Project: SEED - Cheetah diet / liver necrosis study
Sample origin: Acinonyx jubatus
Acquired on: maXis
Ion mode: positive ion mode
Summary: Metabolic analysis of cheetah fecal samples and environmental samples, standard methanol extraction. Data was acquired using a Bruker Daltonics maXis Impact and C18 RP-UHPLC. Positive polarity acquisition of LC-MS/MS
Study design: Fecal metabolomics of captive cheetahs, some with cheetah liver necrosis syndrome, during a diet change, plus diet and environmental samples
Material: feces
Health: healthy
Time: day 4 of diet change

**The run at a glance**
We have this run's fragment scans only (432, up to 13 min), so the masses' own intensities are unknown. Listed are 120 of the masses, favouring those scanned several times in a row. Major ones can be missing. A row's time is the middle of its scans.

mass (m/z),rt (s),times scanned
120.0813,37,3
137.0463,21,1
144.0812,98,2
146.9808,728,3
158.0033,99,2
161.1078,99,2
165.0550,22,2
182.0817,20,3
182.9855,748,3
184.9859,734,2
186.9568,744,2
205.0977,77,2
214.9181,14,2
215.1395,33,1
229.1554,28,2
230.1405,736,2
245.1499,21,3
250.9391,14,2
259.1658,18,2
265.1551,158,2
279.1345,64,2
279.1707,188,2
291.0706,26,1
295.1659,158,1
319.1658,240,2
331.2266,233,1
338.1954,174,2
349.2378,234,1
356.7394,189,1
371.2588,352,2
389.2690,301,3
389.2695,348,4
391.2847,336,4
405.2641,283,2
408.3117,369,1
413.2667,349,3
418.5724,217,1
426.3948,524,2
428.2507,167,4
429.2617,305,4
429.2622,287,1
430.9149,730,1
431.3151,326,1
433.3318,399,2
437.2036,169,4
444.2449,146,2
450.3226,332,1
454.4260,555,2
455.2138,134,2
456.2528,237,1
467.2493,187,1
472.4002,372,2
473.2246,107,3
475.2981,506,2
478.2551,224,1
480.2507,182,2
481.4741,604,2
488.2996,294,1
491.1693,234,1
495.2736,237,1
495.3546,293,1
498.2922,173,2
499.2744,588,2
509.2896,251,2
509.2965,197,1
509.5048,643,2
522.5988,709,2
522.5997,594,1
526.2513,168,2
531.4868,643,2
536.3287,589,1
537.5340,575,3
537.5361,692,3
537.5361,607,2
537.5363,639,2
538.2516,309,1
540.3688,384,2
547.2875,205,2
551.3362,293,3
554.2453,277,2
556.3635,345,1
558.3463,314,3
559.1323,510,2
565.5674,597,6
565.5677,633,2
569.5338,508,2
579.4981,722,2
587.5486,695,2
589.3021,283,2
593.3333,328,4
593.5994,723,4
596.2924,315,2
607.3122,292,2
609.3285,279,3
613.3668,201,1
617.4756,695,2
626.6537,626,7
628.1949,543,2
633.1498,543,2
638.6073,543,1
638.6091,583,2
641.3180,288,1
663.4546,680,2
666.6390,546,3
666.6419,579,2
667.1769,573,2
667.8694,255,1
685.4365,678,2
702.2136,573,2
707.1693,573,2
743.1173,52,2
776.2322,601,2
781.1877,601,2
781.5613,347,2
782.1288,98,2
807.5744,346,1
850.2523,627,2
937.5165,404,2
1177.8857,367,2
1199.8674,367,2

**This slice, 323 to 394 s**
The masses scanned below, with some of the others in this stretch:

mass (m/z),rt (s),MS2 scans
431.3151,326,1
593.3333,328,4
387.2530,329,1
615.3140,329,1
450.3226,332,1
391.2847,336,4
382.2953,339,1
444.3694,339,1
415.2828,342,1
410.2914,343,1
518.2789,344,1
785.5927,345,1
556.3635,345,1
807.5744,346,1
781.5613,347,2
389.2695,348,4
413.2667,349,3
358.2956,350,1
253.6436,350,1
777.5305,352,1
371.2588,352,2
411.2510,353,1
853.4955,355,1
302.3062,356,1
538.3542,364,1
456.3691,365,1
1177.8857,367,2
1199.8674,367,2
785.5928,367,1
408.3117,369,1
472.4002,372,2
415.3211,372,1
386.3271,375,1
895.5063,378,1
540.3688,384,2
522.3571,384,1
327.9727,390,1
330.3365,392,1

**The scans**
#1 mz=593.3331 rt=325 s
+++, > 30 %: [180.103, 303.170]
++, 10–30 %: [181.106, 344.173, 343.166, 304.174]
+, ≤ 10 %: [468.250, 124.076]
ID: [M+H]+ of C33H44N4O6; best candidate, uncertain: Urobilinogen, CCC1=C(C)C(Cc2[nH]c(Cc3[nH]c(CC4NC(=O)C(C)=C4CC)c(C)c3CCC(=O)O)c(CCC(=O)O)c2C)NC1=O. Class: Tetrapyrroles and derivatives.
Candidates for C33H44N4O6 [M+H]+, with the chance of each:
  Urobilinogen, CCC1=C(C)C(Cc2[nH]c(Cc3[nH]c(CC4NC(=O)C(C)=C4CC)c(C)c3CCC(=O)O)c(CCC(=O)O)c2C)NC1=O, p=65%
  CCC1=C(C)C(Cc2[nH]c(Cc3[nH]c(CC4NC(=O)C(CC)=C4C)c(C)c3CCC(=O)O)c(CCC(=O)O)c2C)NC1=O, p=6%
  none of these, p=29%
Fragment ions:
  124.076 C7H10NO+
  180.103 C10H14NO2+
  303.170 C17H23N2O3+
  343.166 C19H23N2O4+
  344.173 C19H24N2O4+•
  468.250 C26H34N3O5+ (C7H11NO lost)

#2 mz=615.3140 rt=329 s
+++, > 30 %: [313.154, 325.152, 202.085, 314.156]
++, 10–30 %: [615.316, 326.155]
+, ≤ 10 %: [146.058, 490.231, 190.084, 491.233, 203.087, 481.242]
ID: Elutes with scan 1, and the two masses fit one molecule, C33H44N4O6, as [M+H]+ there and [M+Na]+ here. [M+Na]+ of C33H44N4O6, probably Urobilinogen, CCC1=C(C)C(Cc2[nH]c(Cc3[nH]c(CC4NC(=O)C(C)=C4CC)c(C)c3CCC(=O)O)c(CCC(=O)O)c2C)NC1=O. Class: Tetrapyrroles and derivatives.
Candidates for C33H44N4O6 [M+Na]+, with the chance of each:
  Urobilinogen, CCC1=C(C)C(Cc2[nH]c(Cc3[nH]c(CC4NC(=O)C(C)=C4CC)c(C)c3CCC(=O)O)c(CCC(=O)O)c2C)NC1=O, p=72%
  CCC1=C(C)C(Cc2[nH]c(Cc3[nH]c(CC4NC(=O)C(CC)=C4C)c(C)c3CCC(=O)O)c(CCC(=O)O)c2C)NC1=O, p=8%
  none of these, p=20%
Fragment ions:
  146.058 C7H9NNaO+
  190.084 C9H13NNaO2+
  202.085 C10H13NNaO2+
  313.154 C16H22N2NaO3+
  481.242 C24H34N4NaO5+ (C9H10O lost)
  490.231 C26H33N3NaO5+ (C7H11NO lost)
  615.316 C33H44N4NaO6+ precursor

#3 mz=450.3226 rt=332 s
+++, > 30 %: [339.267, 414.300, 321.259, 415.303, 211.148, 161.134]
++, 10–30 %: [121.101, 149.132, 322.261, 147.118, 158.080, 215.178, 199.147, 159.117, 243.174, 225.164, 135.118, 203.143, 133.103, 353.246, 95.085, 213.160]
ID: Composition C26H44NO5+; not identified further. Class: Steroids and steroid derivatives.
Fragment ions:
  95.085 C7H11+
  121.101 C9H13+
  135.118 C10H15+
  147.118 C11H15+
  149.132 C11H17+
  159.117 C12H15+
  161.134 C12H17+
  203.143 C14H19O+
  211.148 C16H19+
  225.164 C17H21+
  243.174 C17H23O+
  321.259 C24H33+
  414.300 C26H40NO3+ (2 H2O lost)

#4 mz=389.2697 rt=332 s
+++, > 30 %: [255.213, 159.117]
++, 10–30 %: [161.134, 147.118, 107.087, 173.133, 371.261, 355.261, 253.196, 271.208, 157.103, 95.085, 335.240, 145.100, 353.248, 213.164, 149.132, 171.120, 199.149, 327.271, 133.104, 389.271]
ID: Composition C24H37O4+; not identified further.
Fragment ions:
  147.118 C11H15+
  149.132 C11H17+
  159.117 C12H15+
  161.134 C12H17+
  173.133 C13H17+
  199.149 C15H19+ (C9H18O4 lost)
  213.164 C16H21+ (C8H16O4 lost)
  253.196 C19H25+ (C5H12O4 lost)
  255.213 C19H27+ (C5H10O4 lost)
  327.271 C23H35O+ (CH2O3 lost)
  353.248 C24H33O2+ (2 H2O lost)
  371.261 C24H35O3+ (H2O lost)
  389.271 C24H37O4+ precursor

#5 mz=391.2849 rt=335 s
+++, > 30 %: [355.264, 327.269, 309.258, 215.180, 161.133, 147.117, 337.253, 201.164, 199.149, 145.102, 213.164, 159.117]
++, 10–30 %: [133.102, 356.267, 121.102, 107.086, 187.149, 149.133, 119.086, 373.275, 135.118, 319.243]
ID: 12-Ketolithocholic acid, C24H38O4, [M+H]+, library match (level 2). SMILES CC(CCC(=O)O)C1CCC2C3CCC4CC(O)CCC4(C)C3CC(=O)C12C.
Fragment ions:
  107.086 C8H11+
  119.086 C9H11+
  121.102 C9H13+
  133.102 C10H13+
  135.118 C10H15+
  145.102 C11H13+
  147.117 C11H15+
  149.133 C11H17+
  159.117 C12H15+
  161.133 C12H17+
  187.149 C14H19+
  199.149 C15H19+ (C9H20O4 lost)
  201.164 C15H21+ (C9H18O4 lost)
  213.164 C16H21+ (C8H18O4 lost)
  215.180 C16H23+ (C8H16O4 lost)
  309.258 C23H33+
  319.243 C24H31+
  327.269 C23H35O+ (CH2O2 + H2O lost)
  337.253 C24H33O+ (3 H2O lost)
  355.264 C24H35O2+ (2 H2O lost)
  373.275 C24H37O3+ (H2O lost)

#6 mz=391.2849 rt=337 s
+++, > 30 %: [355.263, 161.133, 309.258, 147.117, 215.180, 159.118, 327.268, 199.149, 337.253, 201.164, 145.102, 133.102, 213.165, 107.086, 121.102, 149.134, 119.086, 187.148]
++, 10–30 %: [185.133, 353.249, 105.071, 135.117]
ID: C24H38O4, seen as [M+H]+. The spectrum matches 12-Ketolithocholic acid, CC(CCC(=O)O)C1CCC2C3CCC4CC(O)CCC4(C)C3CC(=O)C12C (MSI level 2).
Fragment ions:
  105.071 C8H9+
  107.086 C8H11+
  119.086 C9H11+
  121.102 C9H13+
  133.102 C10H13+
  135.117 C10H15+
  145.102 C11H13+
  147.117 C11H15+
  149.134 C11H17+
  159.118 C12H15+
  161.133 C12H17+
  185.133 C14H17+
  187.148 C14H19+
  199.149 C15H19+ (C9H20O4 lost)
  201.164 C15H21+ (C9H18O4 lost)
  213.165 C16H21+ (C8H18O4 lost)
  215.180 C16H23+ (C8H16O4 lost)
  309.258 C23H33+
  327.268 C23H35O+ (CH2O2 + H2O lost)
  337.253 C24H33O+ (3 H2O lost)
  355.263 C24H35O2+ (2 H2O lost)

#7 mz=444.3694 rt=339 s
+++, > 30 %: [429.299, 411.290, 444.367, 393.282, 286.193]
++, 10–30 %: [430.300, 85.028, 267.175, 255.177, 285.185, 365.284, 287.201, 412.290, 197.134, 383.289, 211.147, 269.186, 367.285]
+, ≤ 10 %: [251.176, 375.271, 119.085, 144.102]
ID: Small ions: 144.102 C7H14NO2+, 85.028 C4H5O2+. No confident formula. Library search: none.

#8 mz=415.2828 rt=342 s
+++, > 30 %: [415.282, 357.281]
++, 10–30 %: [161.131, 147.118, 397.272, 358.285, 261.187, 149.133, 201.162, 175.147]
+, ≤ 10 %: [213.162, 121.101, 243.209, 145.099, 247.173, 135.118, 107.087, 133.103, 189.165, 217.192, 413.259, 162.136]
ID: Tentative: ChenoDeoxyCholic acid (C24H40O4, [M+Na]+), CC(CCC(=O)O)C1CCC2C3C(O)CC4CC(O)CCC4(C)C3CCC12C, or a close isomer. The spectrum does not separate it from CC(CCC(=O)O)C1CCC2C3CCC4C(O)C(O)CCC4(C)C3CCC12C.
Fragment ions:
  107.087 C8H11+
  121.101 C9H13+
  147.118 C11H15+
  149.133 C11H17+
  189.165 C14H21+
  261.187 C17H25O2+ (C7H15NaO2 lost)
  357.281 C24H37O2+
  397.272 C24H38NaO3+ (H2O lost)
  415.282 C24H40NaO4+ precursor

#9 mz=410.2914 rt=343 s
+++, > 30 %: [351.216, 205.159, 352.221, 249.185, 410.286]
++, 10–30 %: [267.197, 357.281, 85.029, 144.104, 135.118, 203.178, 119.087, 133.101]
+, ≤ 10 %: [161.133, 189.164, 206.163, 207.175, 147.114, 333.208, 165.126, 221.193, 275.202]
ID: Best ion formula, uncertain: C23H40NO5+. This scan alone may not settle the call.

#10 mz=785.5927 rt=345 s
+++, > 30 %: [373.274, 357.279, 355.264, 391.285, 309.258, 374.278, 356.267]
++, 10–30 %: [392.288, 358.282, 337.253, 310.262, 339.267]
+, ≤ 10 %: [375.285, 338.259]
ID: Comes out with scan 8, and the two masses fit one molecule, C24H40O4, as [M+Na]+ there and [2M+H]+ here. That would make the ion C48H81O8+.
Fragment ions:
  309.258 C23H33+
  337.253 C24H33O+
  355.264 C24H35O2+
  357.279 C24H37O2+
  373.274 C24H37O3+
  391.285 C24H39O4+

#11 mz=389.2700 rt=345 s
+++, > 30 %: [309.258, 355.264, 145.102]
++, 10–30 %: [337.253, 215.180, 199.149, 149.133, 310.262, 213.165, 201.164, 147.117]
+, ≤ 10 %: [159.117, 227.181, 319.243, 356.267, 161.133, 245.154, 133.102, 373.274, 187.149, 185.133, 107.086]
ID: Composition C24H37O4+; not identified further. Class: Steroids and steroid derivatives.
Candidates, with the chance of each:
  3,12-Diketocholanic acid, CC(CCC(=O)O)C1CCC2C3CCC4CC(=O)CCC4(C)C3CC(=O)C12C as [M+H]+, p=6%
  3-alpha-7-beta-12-keto, CC(CCC(=O)O)C1CCC2C3C(O)CC4CC(O)CCC4(C)C3CC(=O)C12C as [M+H-H2O]+, p=5%
  none of these, p=89%
Fragment ions:
  107.086 C8H11+
  133.102 C10H13+
  145.102 C11H13+
  147.117 C11H15+
  149.133 C11H17+
  159.117 C12H15+
  161.133 C12H17+
  185.133 C14H17+
  187.149 C14H19+
  199.149 C15H19+ (C9H18O4 lost)
  201.164 C15H21+ (C9H16O4 lost)
  213.165 C16H21+ (C8H16O4 lost)
  215.180 C16H23+ (C8H14O4 lost)
  227.181 C17H23+ (C7H14O4 lost)
  245.154 C16H21O2+ (C8H16O2 lost)
  309.258 C23H33+ (CH4O4 lost)

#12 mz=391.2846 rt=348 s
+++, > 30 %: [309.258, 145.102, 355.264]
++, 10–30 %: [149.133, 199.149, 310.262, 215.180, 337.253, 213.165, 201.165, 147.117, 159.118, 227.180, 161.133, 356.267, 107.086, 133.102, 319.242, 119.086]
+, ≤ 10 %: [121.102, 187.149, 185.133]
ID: Level 2: 12-Ketolithocholic acid | C24H38O4 | [M+H]+ | CC(CCC(=O)O)C1CCC2C3CCC4CC(O)CCC4(C)C3CC(=O)C12C.
Fragment ions:
  107.086 C8H11+
  119.086 C9H11+
  121.102 C9H13+
  133.102 C10H13+
  145.102 C11H13+
  147.117 C11H15+
  149.133 C11H17+
  159.118 C12H15+
  161.133 C12H17+
  185.133 C14H17+
  187.149 C14H19+
  199.149 C15H19+ (C9H20O4 lost)
  201.165 C15H21+ (C9H18O4 lost)
  213.165 C16H21+ (C8H18O4 lost)
  215.180 C16H23+ (C8H16O4 lost)
  227.180 C17H23+ (C7H16O4 lost)
  309.258 C23H33+
  319.242 C24H31+
  337.253 C24H33O+ (3 H2O lost)
  355.264 C24H35O2+ (2 H2O lost)

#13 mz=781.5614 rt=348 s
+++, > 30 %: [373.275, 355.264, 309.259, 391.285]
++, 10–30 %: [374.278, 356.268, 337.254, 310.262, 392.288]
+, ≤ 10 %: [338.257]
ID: Composition C48H77O8+; not identified further. Class: Steroids and steroid derivatives.
Fragment ions:
  309.259 C23H33+
  337.254 C24H33O+
  355.264 C24H35O2+
  373.275 C24H37O3+
  391.285 C24H39O4+

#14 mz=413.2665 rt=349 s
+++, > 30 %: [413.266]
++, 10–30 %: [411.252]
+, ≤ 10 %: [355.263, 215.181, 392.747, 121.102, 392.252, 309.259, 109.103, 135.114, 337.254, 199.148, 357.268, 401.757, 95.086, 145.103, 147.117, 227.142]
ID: Composition C24H38NaO4+; not identified further.

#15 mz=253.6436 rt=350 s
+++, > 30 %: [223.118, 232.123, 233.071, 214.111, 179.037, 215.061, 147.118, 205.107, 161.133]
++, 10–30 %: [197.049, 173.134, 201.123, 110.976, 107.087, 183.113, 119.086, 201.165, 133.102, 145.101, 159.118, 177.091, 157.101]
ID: No confident formula. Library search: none.

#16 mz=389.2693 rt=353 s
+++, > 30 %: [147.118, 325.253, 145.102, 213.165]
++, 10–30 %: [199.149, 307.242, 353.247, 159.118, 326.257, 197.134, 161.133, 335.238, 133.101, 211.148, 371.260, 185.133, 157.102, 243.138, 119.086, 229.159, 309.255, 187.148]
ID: Composition C24H37O4+; not identified further. Class: Steroids and steroid derivatives.
Fragment ions:
  119.086 C9H11+
  133.101 C10H13+
  145.102 C11H13+
  147.118 C11H15+
  157.102 C12H13+
  159.118 C12H15+
  161.133 C12H17+
  185.133 C14H17+
  187.148 C14H19+
  197.134 C15H17+ (C9H20O4 lost)
  199.149 C15H19+ (C9H18O4 lost)
  211.148 C16H19+ (C8H18O4 lost)
  213.165 C16H21+ (C8H16O4 lost)
  229.159 C16H21O+ (C8H16O3 lost)
  243.138 C16H19O2+ (C8H18O2 lost)
  307.242 C23H31+
  325.253 C23H33O+ (CH2O2 + H2O lost)
  335.238 C24H31O+ (3 H2O lost)
  353.247 C24H33O2+ (2 H2O lost)
  371.260 C24H35O3+ (H2O lost)

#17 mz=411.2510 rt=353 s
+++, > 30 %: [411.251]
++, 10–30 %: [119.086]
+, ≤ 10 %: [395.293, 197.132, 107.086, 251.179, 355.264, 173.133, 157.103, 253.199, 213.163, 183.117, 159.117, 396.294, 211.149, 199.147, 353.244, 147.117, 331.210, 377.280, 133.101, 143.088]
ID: C24H36NaO4+; most likely C24H36O4 as [M+Na]+. No structure assigned. Class: Steroids and steroid derivatives.
Candidates for C24H36O4 [M+Na]+, with the chance of each:
  3,12-Diketocholanic acid, CC(CCC(=O)O)C1CCC2C3CCC4CC(=O)CCC4(C)C3CC(=O)C12C, p=39%
  7alpha-hydroxy-3-oxochol-4-en-24-oate, CC(CCC(=O)O)C1CCC2C3C(O)CC4=CC(=O)CCC4(C)C3CCC12C, p=16%
  3,6-Diketocholanic acid, CC(CCC(=O)O)C1CCC2C3CC(=O)C4CC(=O)CCC4(C)C3CCC12C, p=8%
  CC(CCC(=O)O)C1CC(=O)C2=C3CCC4CC(O)CCC4(C)C3CCC21C, p=5%
  none of these, p=32%
Fragment ions:
  107.086 C8H11+
  119.086 C9H11+
  133.101 C10H13+
  147.117 C11H15+
  159.117 C12H15+
  173.133 C13H17+
  183.117 C14H15+
  197.132 C15H17+
  211.149 C16H19+
  353.244 C22H34NaO2+ (C2H2O2 lost)
  411.251 C24H36NaO4+ precursor

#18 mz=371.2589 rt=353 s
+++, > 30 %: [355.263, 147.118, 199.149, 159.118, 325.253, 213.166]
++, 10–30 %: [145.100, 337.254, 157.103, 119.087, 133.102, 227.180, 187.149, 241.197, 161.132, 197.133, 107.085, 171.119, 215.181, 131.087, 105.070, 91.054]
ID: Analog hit: 3a,4b,7a-trihydroxy-5b-cholanoic acid | CC(CCC(=O)O)C1CCC2C3C(O)CC4C(O)C(O)CCC4(C)C3CCC12C | [M+H-2H2O]+ | delta -2.0157 | -H2. Ion formula C24H35O3+. Treat the relationship as a lead only.
Fragment ions:
  105.070 C8H9+
  107.085 C8H11+
  119.087 C9H11+
  131.087 C10H11+
  133.102 C10H13+
  147.118 C11H15+
  159.118 C12H15+
  161.132 C12H17+
  187.149 C14H19+ (C10H16O3 lost)
  197.133 C15H17+ (C9H18O3 lost)
  199.149 C15H19+ (C9H16O3 lost)
  215.181 C16H23+ (C8H12O3 lost)
  227.180 C17H23+ (C7H12O3 lost)
  241.197 C18H25+ (C6H10O3 lost)

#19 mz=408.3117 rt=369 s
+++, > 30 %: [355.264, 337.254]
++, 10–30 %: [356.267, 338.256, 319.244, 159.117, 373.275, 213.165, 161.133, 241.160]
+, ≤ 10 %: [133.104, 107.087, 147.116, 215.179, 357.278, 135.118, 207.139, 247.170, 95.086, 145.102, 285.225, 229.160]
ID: [M+NH4]+ of C24H38O4; a weak lead is 7alpha-hydroxy-3-oxo-5beta-cholan-24-oate, CC(CCC(=O)O)C1CCC2C3C(O)CC4CC(=O)CCC4(C)C3CCC12C or something close to it. Class: Steroids and steroid derivatives.
Candidates for C24H38O4 [M+NH4]+, with the chance of each:
  7alpha-hydroxy-3-oxo-5beta-cholan-24-oate, CC(CCC(=O)O)C1CCC2C3C(O)CC4CC(=O)CCC4(C)C3CCC12C, p=40%
  12alpha-hydroxy-3-oxo-5beta-cholan-24-oate, CC(CCC(=O)O)C1CCC2C3CCC4CC(=O)CCC4(C)C3CC(O)C12C, p=24%
  3beta-Hydroxy-11-oxo-5beta-cholan-24-oic Acid, CC(CCC(=O)O)C1CCC2C3CCC4CC(O)CCC4(C)C3C(=O)CC12C, p=6%
  CC(CCC(=O)O)C1CCC2C3CC(=O)C4CC(O)CCC4(C)C3CCC12C, p=5%
  none of these, p=25%
Fragment ions:
  95.086 C7H11+
  135.118 C10H15+
  145.102 C11H13+
  159.117 C12H15+
  161.133 C12H17+
  207.139 C13H19O2+
  213.165 C16H21+
  247.170 C16H23O2+ (C8H19NO2 lost)
  319.244 C24H31+
  337.254 C24H33O+
  355.264 C24H35O2+ (2 H2O + NH3 lost)
  373.275 C24H37O3+ (H2O + NH3 lost)

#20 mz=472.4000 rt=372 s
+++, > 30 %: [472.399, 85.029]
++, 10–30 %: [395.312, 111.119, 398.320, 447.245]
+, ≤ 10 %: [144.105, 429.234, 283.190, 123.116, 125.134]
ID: Best ion formula, uncertain: C27H54NO5+. This scan alone may not settle the call.

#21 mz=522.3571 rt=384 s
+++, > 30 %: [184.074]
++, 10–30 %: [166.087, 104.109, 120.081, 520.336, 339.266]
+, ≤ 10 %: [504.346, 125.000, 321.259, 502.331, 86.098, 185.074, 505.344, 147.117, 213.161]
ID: Composition C26H53NO7P+; not identified further. Class: Glycerophospholipids. This scan alone may not settle the call.
Fragment ions:
  120.081 C8H10N+
  125.000 C2H6O4P+
  147.117 C11H15+
  166.087 C9H12NO2+
  184.074 C5H15NO4P+
  339.266 C17H40O4P+ (C9H13NO3 lost)
  504.346 C26H51NO6P+ (H2O lost)

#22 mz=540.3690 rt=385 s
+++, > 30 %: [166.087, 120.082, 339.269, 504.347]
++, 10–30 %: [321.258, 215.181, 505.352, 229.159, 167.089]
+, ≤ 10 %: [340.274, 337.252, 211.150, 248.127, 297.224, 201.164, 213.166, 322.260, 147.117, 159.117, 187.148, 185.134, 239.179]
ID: Neutral formula C33H49NO5 ([M+H]+); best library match Phe-DCA, SMILES CC(CCC(=O)NC(Cc1ccccc1)C(=O)O)C1CCC2C3CCC4CC(O)CCC4(C)C3CC(O)C12C. Ambiguous: Phenylalanine conjugated chenodeoxycholic acid (CC(CCC(=O)NC(Cc1ccccc1)C(=O)O)C1CCC2C3C(O)CC4CC(O)CCC4(C)C3CCC12C) fits too.
Fragment ions:
  120.082 C8H10N+
  147.117 C11H15+
  159.117 C12H15+
  166.087 C9H12NO2+
  185.134 C14H17+
  201.164 C15H21+
  211.150 C16H19+
  215.181 C16H23+
  229.159 C16H21O+
  239.179 C18H23+
  297.224 C21H29O+
  321.258 C24H33+
  339.269 C24H35O+
  504.347 C33H46NO3+ (2 H2O lost)

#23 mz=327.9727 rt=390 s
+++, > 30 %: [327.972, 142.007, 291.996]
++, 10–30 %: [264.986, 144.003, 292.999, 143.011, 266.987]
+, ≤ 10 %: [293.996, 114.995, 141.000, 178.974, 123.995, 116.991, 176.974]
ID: C9H6Cl2F6NO+; most likely C9H5Cl2F6NO as [M+H]+. No structure assigned.
Candidates for C9H5Cl2F6NO [M+H]+, with the chance of each:
  2,5-dichloro-4-(1,1,2,3,3,3-hexafluoropropoxy)aniline, Nc1cc(Cl)c(OC(F)(F)C(F)C(F)(F)F)cc1Cl, p=48%
  Nc1c(Cl)cc(OC(F)(F)C(F)C(F)(F)F)cc1Cl (in silico), p=3%
  none of these, p=49%
Fragment ions:
  114.995 C5H4ClO+
  123.995 C6H3ClN+
  142.007 C6H5ClNO+ (C3HClF6 lost)
  144.003 C3H5ClF2NO+ (C6HClF4 lost)
  176.974 C6H5Cl2NO+•
  264.986 C8H4ClF6O+ (CH2ClN lost)
  291.996 C9H5ClF6NO+ (HCl lost)
  327.972 C9H6Cl2F6NO+ precursor

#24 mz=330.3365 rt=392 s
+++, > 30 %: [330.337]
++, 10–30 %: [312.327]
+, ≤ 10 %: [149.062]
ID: Composition C20H44NO2+; not identified further. This scan alone may not settle the call.
Candidates, with the chance of each:
  eicosanoate, CCCCCCCCCCCCCCCCCCCC(=O)O as [M+NH4]+, p=28%
  N,N-dimethyl-Safingol, CCCCCCCCCCCCCCCC(O)C(CO)N(C)C as [M+H]+, p=3%
  none of these, p=69%
Fragment ions:
  312.327 C20H42NO+ (H2O lost)
  330.337 C20H44NO2+ precursor

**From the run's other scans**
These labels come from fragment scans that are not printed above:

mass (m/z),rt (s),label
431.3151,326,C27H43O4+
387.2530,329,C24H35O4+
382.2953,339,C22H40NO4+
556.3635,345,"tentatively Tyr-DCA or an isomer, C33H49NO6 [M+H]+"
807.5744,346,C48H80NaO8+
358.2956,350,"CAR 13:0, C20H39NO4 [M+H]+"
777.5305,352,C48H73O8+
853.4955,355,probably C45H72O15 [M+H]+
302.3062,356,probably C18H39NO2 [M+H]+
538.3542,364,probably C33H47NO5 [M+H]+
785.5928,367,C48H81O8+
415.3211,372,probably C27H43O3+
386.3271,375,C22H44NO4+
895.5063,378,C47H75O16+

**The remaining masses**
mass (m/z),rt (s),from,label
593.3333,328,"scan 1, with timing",probably [M+H]+ of the molecule that gives 615.3140 (likely Urobilinogen)
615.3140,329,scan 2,"likely Urobilinogen, C33H44N4O6 [M+Na]+"
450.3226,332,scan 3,C26H44NO5+
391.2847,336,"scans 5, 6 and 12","putatively 12-Ketolithocholic acid, C24H38O4 [M+H]+"
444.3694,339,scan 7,not assigned
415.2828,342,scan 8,"tentatively ChenoDeoxyCholic acid or an isomer, C24H40O4 [M+Na]+"
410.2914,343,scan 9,tentatively C23H40NO5+
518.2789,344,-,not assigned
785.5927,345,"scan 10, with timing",probably [2M+H]+ of the molecule that gives 415.2828 (tentatively ChenoDeoxyCholic acid or an isomer)
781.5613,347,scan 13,C48H77O8+
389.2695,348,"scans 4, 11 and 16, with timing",probably [M+H]+ of the molecule that gives 411.2510 (C24H36O4)
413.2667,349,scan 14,probably C24H38NaO4+
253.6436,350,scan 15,not assigned
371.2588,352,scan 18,C24H35O3+
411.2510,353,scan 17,probably C24H36O4 [M+Na]+
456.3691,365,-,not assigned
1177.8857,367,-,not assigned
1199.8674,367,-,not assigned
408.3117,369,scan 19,"tentatively 7alpha-hydroxy-3-oxo-5beta-cholan-24-oate or an isomer, C24H38O4 [M+NH4]+"
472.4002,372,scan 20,tentatively C27H54NO5+
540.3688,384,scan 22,"putatively Phe-DCA or an isomer, C33H49NO5 [M+H]+"
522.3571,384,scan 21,probably C26H53NO7P+
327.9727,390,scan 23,probably C9H5Cl2F6NO [M+H]+
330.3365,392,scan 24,probably C20H44NO2+

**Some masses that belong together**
- At 329 s, 2 masses probably come from one molecule, likely Urobilinogen (C33H44N4O6): 615.3140 [M+Na]+ and 593.3333 [M+H]+.
- At 342 s, 2 masses probably come from one molecule, tentatively ChenoDeoxyCholic acid or an isomer (C24H40O4): 415.2828 [M+Na]+ and 785.5927 [2M+H]+.
- At 353 s, 2 masses probably come from one molecule, C24H36O4: 411.2510 [M+Na]+ and 389.2695 [M+H]+.